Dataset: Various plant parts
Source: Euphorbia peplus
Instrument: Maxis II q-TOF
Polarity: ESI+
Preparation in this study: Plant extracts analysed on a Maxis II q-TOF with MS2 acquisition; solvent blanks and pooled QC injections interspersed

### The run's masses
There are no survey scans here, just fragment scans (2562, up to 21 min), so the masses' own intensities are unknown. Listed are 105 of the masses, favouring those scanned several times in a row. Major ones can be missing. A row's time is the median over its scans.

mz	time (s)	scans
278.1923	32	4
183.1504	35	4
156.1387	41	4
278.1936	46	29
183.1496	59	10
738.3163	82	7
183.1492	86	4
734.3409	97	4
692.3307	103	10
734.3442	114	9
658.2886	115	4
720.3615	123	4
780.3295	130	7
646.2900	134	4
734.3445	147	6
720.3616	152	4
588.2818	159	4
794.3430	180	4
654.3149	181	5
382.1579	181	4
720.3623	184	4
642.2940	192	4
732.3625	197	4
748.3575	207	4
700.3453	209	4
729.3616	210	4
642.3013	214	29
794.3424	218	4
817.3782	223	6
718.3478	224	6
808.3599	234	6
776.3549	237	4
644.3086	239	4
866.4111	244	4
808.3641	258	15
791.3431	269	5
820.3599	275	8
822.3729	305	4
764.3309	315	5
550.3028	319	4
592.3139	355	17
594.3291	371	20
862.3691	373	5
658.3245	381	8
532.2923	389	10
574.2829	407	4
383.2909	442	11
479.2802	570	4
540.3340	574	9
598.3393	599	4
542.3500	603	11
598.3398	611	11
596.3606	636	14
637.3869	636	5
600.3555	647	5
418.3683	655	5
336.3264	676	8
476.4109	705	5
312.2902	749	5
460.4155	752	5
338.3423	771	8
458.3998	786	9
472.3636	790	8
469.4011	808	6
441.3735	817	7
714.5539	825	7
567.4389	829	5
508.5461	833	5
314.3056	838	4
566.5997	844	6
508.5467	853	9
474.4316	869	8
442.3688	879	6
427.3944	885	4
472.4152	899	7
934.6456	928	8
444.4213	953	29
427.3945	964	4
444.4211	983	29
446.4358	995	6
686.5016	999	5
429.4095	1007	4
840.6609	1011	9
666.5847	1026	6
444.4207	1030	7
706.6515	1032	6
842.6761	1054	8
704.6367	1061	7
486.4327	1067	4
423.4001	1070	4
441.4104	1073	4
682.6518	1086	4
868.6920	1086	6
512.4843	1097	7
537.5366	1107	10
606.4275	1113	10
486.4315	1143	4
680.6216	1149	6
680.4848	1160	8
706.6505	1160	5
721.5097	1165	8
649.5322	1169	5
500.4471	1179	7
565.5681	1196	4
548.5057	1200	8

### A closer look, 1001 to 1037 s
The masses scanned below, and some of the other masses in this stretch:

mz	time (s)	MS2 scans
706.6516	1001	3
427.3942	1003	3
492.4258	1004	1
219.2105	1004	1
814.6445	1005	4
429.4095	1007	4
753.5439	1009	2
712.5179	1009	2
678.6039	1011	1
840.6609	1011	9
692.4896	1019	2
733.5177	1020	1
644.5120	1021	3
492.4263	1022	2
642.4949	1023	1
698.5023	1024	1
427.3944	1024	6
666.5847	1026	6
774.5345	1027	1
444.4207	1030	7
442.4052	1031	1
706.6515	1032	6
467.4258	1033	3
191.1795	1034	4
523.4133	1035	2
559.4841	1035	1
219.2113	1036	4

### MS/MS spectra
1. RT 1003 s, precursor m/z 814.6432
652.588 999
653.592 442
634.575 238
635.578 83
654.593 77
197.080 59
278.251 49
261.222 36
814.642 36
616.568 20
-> A weak lead: HexCer 40:2;O4, C46H87NO10, [M+H]+.
Fragment ions: 197.080 = C10H13O4+; 634.575 = C40H76NO4+; 652.588 = C40H78NO5+; 814.642 = C46H88NO10+ precursor

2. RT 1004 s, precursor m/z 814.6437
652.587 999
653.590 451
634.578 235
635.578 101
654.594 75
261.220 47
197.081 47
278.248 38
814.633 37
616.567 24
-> A weak lead: HexCer 40:2;O4, C46H87NO10, [M+H]+.
Fragment ions: 197.081 = C10H13O4+; 261.220 = C18H29O+; 634.578 = C40H76NO4+; 652.587 = C40H78NO5+; 814.633 = C46H88NO10+ precursor

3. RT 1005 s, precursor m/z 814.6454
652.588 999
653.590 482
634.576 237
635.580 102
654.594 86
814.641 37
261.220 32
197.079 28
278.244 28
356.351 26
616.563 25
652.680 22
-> A weak lead: HexCer 40:2;O4, C46H87NO10, [M+H]+.
Fragment ions: 634.576 = C40H76NO4+; 652.588 = C40H78NO5+; 814.641 = C46H88NO10+ precursor

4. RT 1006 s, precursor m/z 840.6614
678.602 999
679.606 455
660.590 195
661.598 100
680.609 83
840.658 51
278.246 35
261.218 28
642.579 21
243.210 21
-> Probably HexCer 42:3;O4, C48H89NO10, as [M+H]+. A better scan would help confirm this.
Fragment ions: 660.590 = C42H78NO4+; 661.598 = C39H81O7+; 678.602 = C42H80NO5+; 840.658 = C48H90NO10+ precursor

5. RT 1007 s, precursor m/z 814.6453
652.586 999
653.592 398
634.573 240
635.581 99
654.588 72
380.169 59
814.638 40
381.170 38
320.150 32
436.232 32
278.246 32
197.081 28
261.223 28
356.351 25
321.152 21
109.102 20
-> A weak lead: HexCer 40:2;O4, C46H87NO10, [M+H]+.
Fragment ions: 380.169 = C19H26NO7+; 634.573 = C40H76NO4+; 652.586 = C40H78NO5+; 814.638 = C46H88NO10+ precursor

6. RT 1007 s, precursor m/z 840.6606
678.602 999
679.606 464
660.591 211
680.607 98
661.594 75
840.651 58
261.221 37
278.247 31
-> Probably HexCer 42:3;O4, C48H89NO10, as [M+H]+.
Fragment ions: 660.591 = C42H78NO4+; 678.602 = C42H80NO5+; 840.651 = C48H90NO10+ precursor

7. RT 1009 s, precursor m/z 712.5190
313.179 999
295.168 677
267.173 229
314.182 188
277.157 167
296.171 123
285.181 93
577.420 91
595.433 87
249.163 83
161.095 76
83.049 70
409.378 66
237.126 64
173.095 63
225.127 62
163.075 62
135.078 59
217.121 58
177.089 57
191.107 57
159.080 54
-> Ion C43H70NO7+, likely [M+NH4]+ of C43H66O7; structure open.
Fragment ions: 83.049 = C5H7O+; 135.078 = C9H11O+; 159.080 = C11H11O+; 161.095 = C11H13O+; 163.075 = C10H11O2+; 173.095 = C12H13O+; 177.089 = C11H13O2+; 191.107 = C12H15O2+; 217.121 = C14H17O2+; 225.127 = C16H17O+; 237.126 = C17H17O+; 249.163 = C19H21+; 267.173 = C19H23O+; 277.157 = C20H21O+; 285.181 = C19H25O2+; 295.168 = C20H23O2+; 313.179 = C20H25O3+; 409.378 = C30H49+; 577.420 = C38H57O4+; 595.433 = C38H59O5+

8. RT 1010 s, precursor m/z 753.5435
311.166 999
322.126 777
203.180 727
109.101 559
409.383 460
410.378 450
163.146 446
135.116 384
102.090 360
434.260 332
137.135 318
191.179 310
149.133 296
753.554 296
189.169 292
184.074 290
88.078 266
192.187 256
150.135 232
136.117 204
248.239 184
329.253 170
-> Ion formula probably C45H73N2O7+. This ion alone may not settle the call.
Fragment ions: 102.090 = C5H12NO+; 109.101 = C8H13+; 135.116 = C10H15+; 149.133 = C11H17+; 163.146 = C12H19+; 191.179 = C14H23+; 203.180 = C15H23+; 248.239 = C17H30N+; 322.126 = C16H20NO6+; 409.383 = C30H49+; 410.378 = C29H48N+

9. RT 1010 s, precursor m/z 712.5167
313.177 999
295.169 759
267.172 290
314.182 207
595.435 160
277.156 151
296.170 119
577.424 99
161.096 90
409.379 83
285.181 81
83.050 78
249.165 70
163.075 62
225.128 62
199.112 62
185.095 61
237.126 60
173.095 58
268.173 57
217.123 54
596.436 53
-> Ion C43H70NO7+, likely [M+NH4]+ of C43H66O7; structure open.
Fragment ions: 83.050 = C5H7O+; 161.096 = C11H13O+; 163.075 = C10H11O2+; 173.095 = C12H13O+; 185.095 = C13H13O+; 199.112 = C14H15O+; 217.123 = C14H17O2+; 225.128 = C16H17O+; 237.126 = C17H17O+; 249.165 = C19H21+; 267.172 = C19H23O+; 277.156 = C20H21O+; 285.181 = C19H25O2+; 295.169 = C20H23O2+; 313.177 = C20H25O3+; 409.379 = C30H49+; 577.424 = C38H57O4+; 595.435 = C38H59O5+

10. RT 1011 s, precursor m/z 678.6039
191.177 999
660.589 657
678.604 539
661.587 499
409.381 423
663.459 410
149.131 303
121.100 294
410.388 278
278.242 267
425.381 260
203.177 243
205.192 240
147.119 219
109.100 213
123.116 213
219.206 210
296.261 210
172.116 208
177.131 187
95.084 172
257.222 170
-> Ion formula probably C42H80NO5+.
Fragment ions: 95.084 = C7H11+; 109.100 = C8H13+; 121.100 = C9H13+; 123.116 = C9H15+; 149.131 = C11H17+; 191.177 = C14H23+; 203.177 = C15H23+; 296.261 = C18H34NO2+; 660.589 = C42H78NO4+ loss of H2O; 678.604 = C42H80NO5+ precursor
Structure candidates for C42H76O5 [M+NH4]+, most likely first: CCCCCCCCCCCC(=O)OC1CCC2(C)C(CCC3(C)C2CC(O)C2C(C(C)(O)CCCC(C)(C)O)CCC23C)C1(C)C: 7%; CCCCCCCCCCCC(=O)OC1CC2C3(C)CCC(O)C(C)(C)C3CCC2(C)C2(C)CCC(C(C)(O)CCCC(C)(C)O)C12: 5%; something else: 88%

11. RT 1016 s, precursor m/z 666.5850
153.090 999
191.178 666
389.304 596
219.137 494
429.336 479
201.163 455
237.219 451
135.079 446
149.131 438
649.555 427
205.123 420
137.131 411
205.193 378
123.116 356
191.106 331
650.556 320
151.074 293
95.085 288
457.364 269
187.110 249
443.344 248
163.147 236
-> The ion is C44H76NO3+.
Fragment ions: 95.085 = C7H11+; 123.116 = C9H15+; 135.079 = C9H11O+; 137.131 = C10H17+; 149.131 = C11H17+; 151.074 = C9H11O2+; 153.090 = C9H13O2+; 163.147 = C12H19+; 187.110 = C13H15O+; 191.106 = C12H15O2+; 191.178 = C14H23+; 201.163 = C15H21+; 205.123 = C13H17O2+; 205.193 = C15H25+; 219.137 = C14H19O2+; 237.219 = C16H29O+; 389.304 = C25H41O3+; 429.336 = C28H45O3+; 457.364 = C30H49O3+; 649.555 = C44H73O3+ loss of NH3; 650.556 = C43H72NO3+ loss of CH4

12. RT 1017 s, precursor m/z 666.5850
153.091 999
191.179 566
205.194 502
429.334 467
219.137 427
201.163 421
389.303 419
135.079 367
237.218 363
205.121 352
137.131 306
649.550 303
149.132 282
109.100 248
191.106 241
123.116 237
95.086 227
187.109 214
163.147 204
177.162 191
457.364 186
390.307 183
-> Ion C44H76NO3+, likely [M+NH4]+ of C44H72O3; structure open.
Fragment ions: 95.086 = C7H11+; 109.100 = C8H13+; 123.116 = C9H15+; 135.079 = C9H11O+; 137.131 = C10H17+; 149.132 = C11H17+; 153.091 = C9H13O2+; 163.147 = C12H19+; 177.162 = C13H21+; 191.106 = C12H15O2+; 191.179 = C14H23+; 201.163 = C15H21+; 205.121 = C13H17O2+; 205.194 = C15H25+; 219.137 = C14H19O2+; 389.303 = C25H41O3+; 429.334 = C28H45O3+; 457.364 = C30H49O3+; 649.550 = C44H73O3+ loss of NH3
Structure candidates for C44H72O3 [M+NH4]+, most likely first: CCCCCCCCCCCCCCCC(=O)Oc1cc2c(c(C)c1C)OC(C)(CCC=C(C)CCC=C(C)CCC=C(C)C)CC2 (in silico): 9%; CCCCCCCCCCCCCCC(=O)Oc1c(C)c(C)c2c(c1C)CCC(C)(CCC=C(C)CCC=C(C)CCC=C(C)C)O2 (in silico): 4%; CCCCCCCCCCCCCCCC(=O)Oc1cc(C)c2c(c1C)CCC(C)(CCC=C(C)CCC=C(C)CCC=C(C)C)O2 (in silico): 3%; something else: 84%

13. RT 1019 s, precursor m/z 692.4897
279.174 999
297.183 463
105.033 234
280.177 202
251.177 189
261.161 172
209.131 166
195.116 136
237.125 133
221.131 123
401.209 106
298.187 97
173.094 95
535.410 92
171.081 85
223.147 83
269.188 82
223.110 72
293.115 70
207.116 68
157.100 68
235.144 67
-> Ion C43H66NO6+, likely [M+NH4]+ of C43H62O6; structure open. Class: Prenol lipids.
Fragment ions: 105.033 = C7H5O+; 157.100 = C12H13+; 171.081 = C12H11O+; 173.094 = C12H13O+; 195.116 = C15H15+; 207.116 = C16H15+; 209.131 = C16H17+; 221.131 = C17H17+; 223.110 = C16H15O+; 223.147 = C17H19+; 237.125 = C17H17O+; 251.177 = C19H23+; 261.161 = C20H21+; 269.188 = C19H25O+; 279.174 = C20H23O+; 293.115 = C19H17O3+; 297.183 = C20H25O2+; 535.410 = C36H55O3+

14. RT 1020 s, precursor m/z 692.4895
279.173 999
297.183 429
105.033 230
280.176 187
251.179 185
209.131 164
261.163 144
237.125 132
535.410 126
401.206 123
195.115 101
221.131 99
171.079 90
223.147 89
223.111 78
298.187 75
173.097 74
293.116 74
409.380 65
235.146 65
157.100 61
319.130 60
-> Ion C43H66NO6+, likely [M+NH4]+ of C43H62O6; structure open.
Fragment ions: 105.033 = C7H5O+; 157.100 = C12H13+; 171.079 = C12H11O+; 173.097 = C12H13O+; 195.115 = C15H15+; 209.131 = C16H17+; 221.131 = C17H17+; 223.111 = C16H15O+; 223.147 = C17H19+; 235.146 = C18H19+; 237.125 = C17H17O+; 251.179 = C19H23+; 261.163 = C20H21+; 279.173 = C20H23O+; 293.116 = C19H17O3+; 297.183 = C20H25O2+; 319.130 = C21H19O3+; 409.380 = C30H49+; 535.410 = C36H55O3+

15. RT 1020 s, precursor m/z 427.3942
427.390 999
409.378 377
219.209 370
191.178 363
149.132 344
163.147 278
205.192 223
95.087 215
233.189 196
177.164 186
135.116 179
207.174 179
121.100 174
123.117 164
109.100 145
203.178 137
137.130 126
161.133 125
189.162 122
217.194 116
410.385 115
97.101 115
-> The ion is C30H51O+. Class: Prenol lipids.
Fragment ions: 95.087 = C7H11+; 97.101 = C7H13+; 109.100 = C8H13+; 121.100 = C9H13+; 123.117 = C9H15+; 135.116 = C10H15+; 137.130 = C10H17+; 149.132 = C11H17+; 161.133 = C12H17+; 163.147 = C12H19+; 177.164 = C13H21+; 189.162 = C14H21+; 191.178 = C14H23+; 203.178 = C15H23+; 205.192 = C15H25+; 207.174 = C14H23O+; 217.194 = C16H25+; 219.209 = C16H27+; 233.189 = C16H25O+; 409.378 = C30H49+ loss of H2O; 427.390 = C30H51O+ precursor

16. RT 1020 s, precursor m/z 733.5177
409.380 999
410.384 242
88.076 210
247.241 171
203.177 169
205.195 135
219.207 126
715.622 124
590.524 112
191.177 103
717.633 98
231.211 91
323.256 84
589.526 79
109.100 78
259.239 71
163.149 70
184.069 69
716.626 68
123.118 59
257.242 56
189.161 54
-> Ion formula probably C45H69N2O6+. This ion alone may not settle the call.
Fragment ions: 88.076 = C4H10NO+; 109.100 = C8H13+; 123.118 = C9H15+; 163.149 = C12H19+; 205.195 = C15H25+; 219.207 = C11H27N2O2+; 231.211 = C17H27+; 247.241 = C18H31+; 589.526 = C42H69O+

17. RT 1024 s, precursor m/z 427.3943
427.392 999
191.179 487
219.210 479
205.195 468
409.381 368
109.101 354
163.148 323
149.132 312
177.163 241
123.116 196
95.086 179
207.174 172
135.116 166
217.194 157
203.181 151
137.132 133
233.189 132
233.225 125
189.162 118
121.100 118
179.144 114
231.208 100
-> The ion is C30H51O+.
Fragment ions: 95.086 = C7H11+; 109.101 = C8H13+; 121.100 = C9H13+; 123.116 = C9H15+; 135.116 = C10H15+; 137.132 = C10H17+; 149.132 = C11H17+; 163.148 = C12H19+; 177.163 = C13H21+; 179.144 = C12H19O+; 189.162 = C14H21+; 191.179 = C14H23+; 203.181 = C15H23+; 205.195 = C15H25+; 207.174 = C14H23O+; 217.194 = C16H25+; 219.210 = C16H27+; 231.208 = C17H27+; 233.189 = C16H25O+; 233.225 = C17H29+; 409.381 = C30H49+ loss of H2O; 427.392 = C30H51O+ precursor

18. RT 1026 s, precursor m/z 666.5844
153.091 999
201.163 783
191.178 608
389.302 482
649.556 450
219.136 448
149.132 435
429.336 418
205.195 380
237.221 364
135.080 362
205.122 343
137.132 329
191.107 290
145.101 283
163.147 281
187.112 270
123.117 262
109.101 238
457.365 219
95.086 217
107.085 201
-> Ion C44H76NO3+, likely [M+NH4]+ of C44H72O3; structure open.
Fragment ions: 95.086 = C7H11+; 107.085 = C8H11+; 109.101 = C8H13+; 123.117 = C9H15+; 135.080 = C9H11O+; 137.132 = C10H17+; 145.101 = C11H13+; 149.132 = C11H17+; 153.091 = C9H13O2+; 163.147 = C12H19+; 187.112 = C13H15O+; 191.107 = C12H15O2+; 191.178 = C14H23+; 201.163 = C15H21+; 205.122 = C13H17O2+; 205.195 = C15H25+; 219.136 = C14H19O2+; 237.221 = C16H29O+; 389.302 = C25H41O3+; 429.336 = C28H45O3+; 457.365 = C30H49O3+; 649.556 = C44H73O3+ loss of NH3
Structure candidates for C44H72O3 [M+NH4]+, most likely first: CCCCCCCCCCCCCCCC(=O)Oc1cc2c(c(C)c1C)OC(C)(CCC=C(C)CCC=C(C)CCC=C(C)C)CC2 (in silico): 9%; CCCCCCCCCCCCCCC(=O)Oc1c(C)c(C)c2c(c1C)CCC(C)(CCC=C(C)CCC=C(C)CCC=C(C)C)O2 (in silico): 4%; CCCCCCCCCCCCCCCC(=O)Oc1cc(C)c2c(c1C)CCC(C)(CCC=C(C)CCC=C(C)CCC=C(C)C)O2 (in silico): 3%; something else: 84%

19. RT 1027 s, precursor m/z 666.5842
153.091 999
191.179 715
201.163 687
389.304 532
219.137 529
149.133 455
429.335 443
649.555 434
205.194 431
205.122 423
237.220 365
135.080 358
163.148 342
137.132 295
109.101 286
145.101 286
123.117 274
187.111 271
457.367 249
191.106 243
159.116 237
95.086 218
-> Ion C44H76NO3+, likely [M+NH4]+ of C44H72O3; structure open.
Fragment ions: 95.086 = C7H11+; 109.101 = C8H13+; 123.117 = C9H15+; 135.080 = C9H11O+; 137.132 = C10H17+; 145.101 = C11H13+; 149.133 = C11H17+; 153.091 = C9H13O2+; 159.116 = C12H15+; 163.148 = C12H19+; 187.111 = C13H15O+; 191.106 = C12H15O2+; 191.179 = C14H23+; 201.163 = C15H21+; 205.122 = C13H17O2+; 205.194 = C15H25+; 219.137 = C14H19O2+; 237.220 = C16H29O+; 389.304 = C25H41O3+; 429.335 = C28H45O3+; 457.367 = C30H49O3+; 649.555 = C44H73O3+ loss of NH3
Structure candidates for C44H72O3 [M+NH4]+, most likely first: CCCCCCCCCCCCCCCC(=O)Oc1cc2c(c(C)c1C)OC(C)(CCC=C(C)CCC=C(C)CCC=C(C)C)CC2 (in silico): 9%; CCCCCCCCCCCCCCC(=O)Oc1c(C)c(C)c2c(c1C)CCC(C)(CCC=C(C)CCC=C(C)CCC=C(C)C)O2 (in silico): 4%; CCCCCCCCCCCCCCCC(=O)Oc1cc(C)c2c(c1C)CCC(C)(CCC=C(C)CCC=C(C)CCC=C(C)C)O2 (in silico): 3%; something else: 84%

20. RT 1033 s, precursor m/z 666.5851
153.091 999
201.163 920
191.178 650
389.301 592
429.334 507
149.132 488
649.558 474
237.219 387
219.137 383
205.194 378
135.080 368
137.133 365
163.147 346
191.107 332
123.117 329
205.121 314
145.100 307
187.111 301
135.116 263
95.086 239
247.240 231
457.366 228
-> The ion is C44H76NO3+.
Fragment ions: 95.086 = C7H11+; 123.117 = C9H15+; 135.080 = C9H11O+; 135.116 = C10H15+; 137.133 = C10H17+; 145.100 = C11H13+; 149.132 = C11H17+; 153.091 = C9H13O2+; 163.147 = C12H19+; 187.111 = C13H15O+; 191.107 = C12H15O2+; 191.178 = C14H23+; 201.163 = C15H21+; 205.121 = C13H17O2+; 205.194 = C15H25+; 219.137 = C14H19O2+; 237.219 = C16H29O+; 247.240 = C18H31+; 389.301 = C25H41O3+; 429.334 = C28H45O3+; 457.366 = C30H49O3+; 649.558 = C44H73O3+ loss of NH3

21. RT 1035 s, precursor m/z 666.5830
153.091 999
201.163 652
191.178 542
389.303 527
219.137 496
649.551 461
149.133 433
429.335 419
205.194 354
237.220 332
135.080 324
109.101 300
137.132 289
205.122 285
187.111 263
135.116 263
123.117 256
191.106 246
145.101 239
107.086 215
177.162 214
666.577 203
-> Ion C44H76NO3+, likely [M+NH4]+ of C44H72O3; structure open.
Fragment ions: 107.086 = C8H11+; 109.101 = C8H13+; 123.117 = C9H15+; 135.080 = C9H11O+; 135.116 = C10H15+; 137.132 = C10H17+; 145.101 = C11H13+; 149.133 = C11H17+; 153.091 = C9H13O2+; 177.162 = C13H21+; 187.111 = C13H15O+; 191.106 = C12H15O2+; 191.178 = C14H23+; 201.163 = C15H21+; 205.122 = C13H17O2+; 205.194 = C15H25+; 219.137 = C14H19O2+; 237.220 = C16H29O+; 389.303 = C25H41O3+; 429.335 = C28H45O3+; 649.551 = C44H73O3+ loss of NH3; 666.577 = C44H76NO3+ precursor
Structure candidates for C44H72O3 [M+NH4]+, most likely first: CCCCCCCCCCCCCCCC(=O)Oc1cc2c(c(C)c1C)OC(C)(CCC=C(C)CCC=C(C)CCC=C(C)C)CC2 (in silico): 9%; CCCCCCCCCCCCCCC(=O)Oc1c(C)c(C)c2c(c1C)CCC(C)(CCC=C(C)CCC=C(C)CCC=C(C)C)O2 (in silico): 4%; CCCCCCCCCCCCCCCC(=O)Oc1cc(C)c2c(c1C)CCC(C)(CCC=C(C)CCC=C(C)CCC=C(C)C)O2 (in silico): 3%; something else: 84%

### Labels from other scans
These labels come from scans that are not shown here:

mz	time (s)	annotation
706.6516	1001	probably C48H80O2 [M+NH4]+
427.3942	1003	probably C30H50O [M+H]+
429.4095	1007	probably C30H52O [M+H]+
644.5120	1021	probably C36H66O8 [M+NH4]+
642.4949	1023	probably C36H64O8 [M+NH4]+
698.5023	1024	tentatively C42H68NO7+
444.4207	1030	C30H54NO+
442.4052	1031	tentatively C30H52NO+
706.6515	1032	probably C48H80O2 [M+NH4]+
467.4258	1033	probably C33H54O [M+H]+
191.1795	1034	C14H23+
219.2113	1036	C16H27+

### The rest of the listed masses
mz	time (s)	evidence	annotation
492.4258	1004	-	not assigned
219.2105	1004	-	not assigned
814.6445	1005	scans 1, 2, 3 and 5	tentatively HexCer 40:2;O4, C46H87NO10 [M+H]+
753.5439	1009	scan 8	tentatively C45H73N2O7+
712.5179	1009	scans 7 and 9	probably C43H66O7 [M+NH4]+
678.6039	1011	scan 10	tentatively C42H80NO5+
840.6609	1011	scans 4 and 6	likely HexCer 42:3;O4, C48H89NO10 [M+H]+
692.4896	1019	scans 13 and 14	probably C43H62O6 [M+NH4]+
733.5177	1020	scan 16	tentatively C45H69N2O6+
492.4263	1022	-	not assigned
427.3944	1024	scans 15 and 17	C30H51O+
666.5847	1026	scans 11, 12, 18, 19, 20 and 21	probably C44H72O3 [M+NH4]+
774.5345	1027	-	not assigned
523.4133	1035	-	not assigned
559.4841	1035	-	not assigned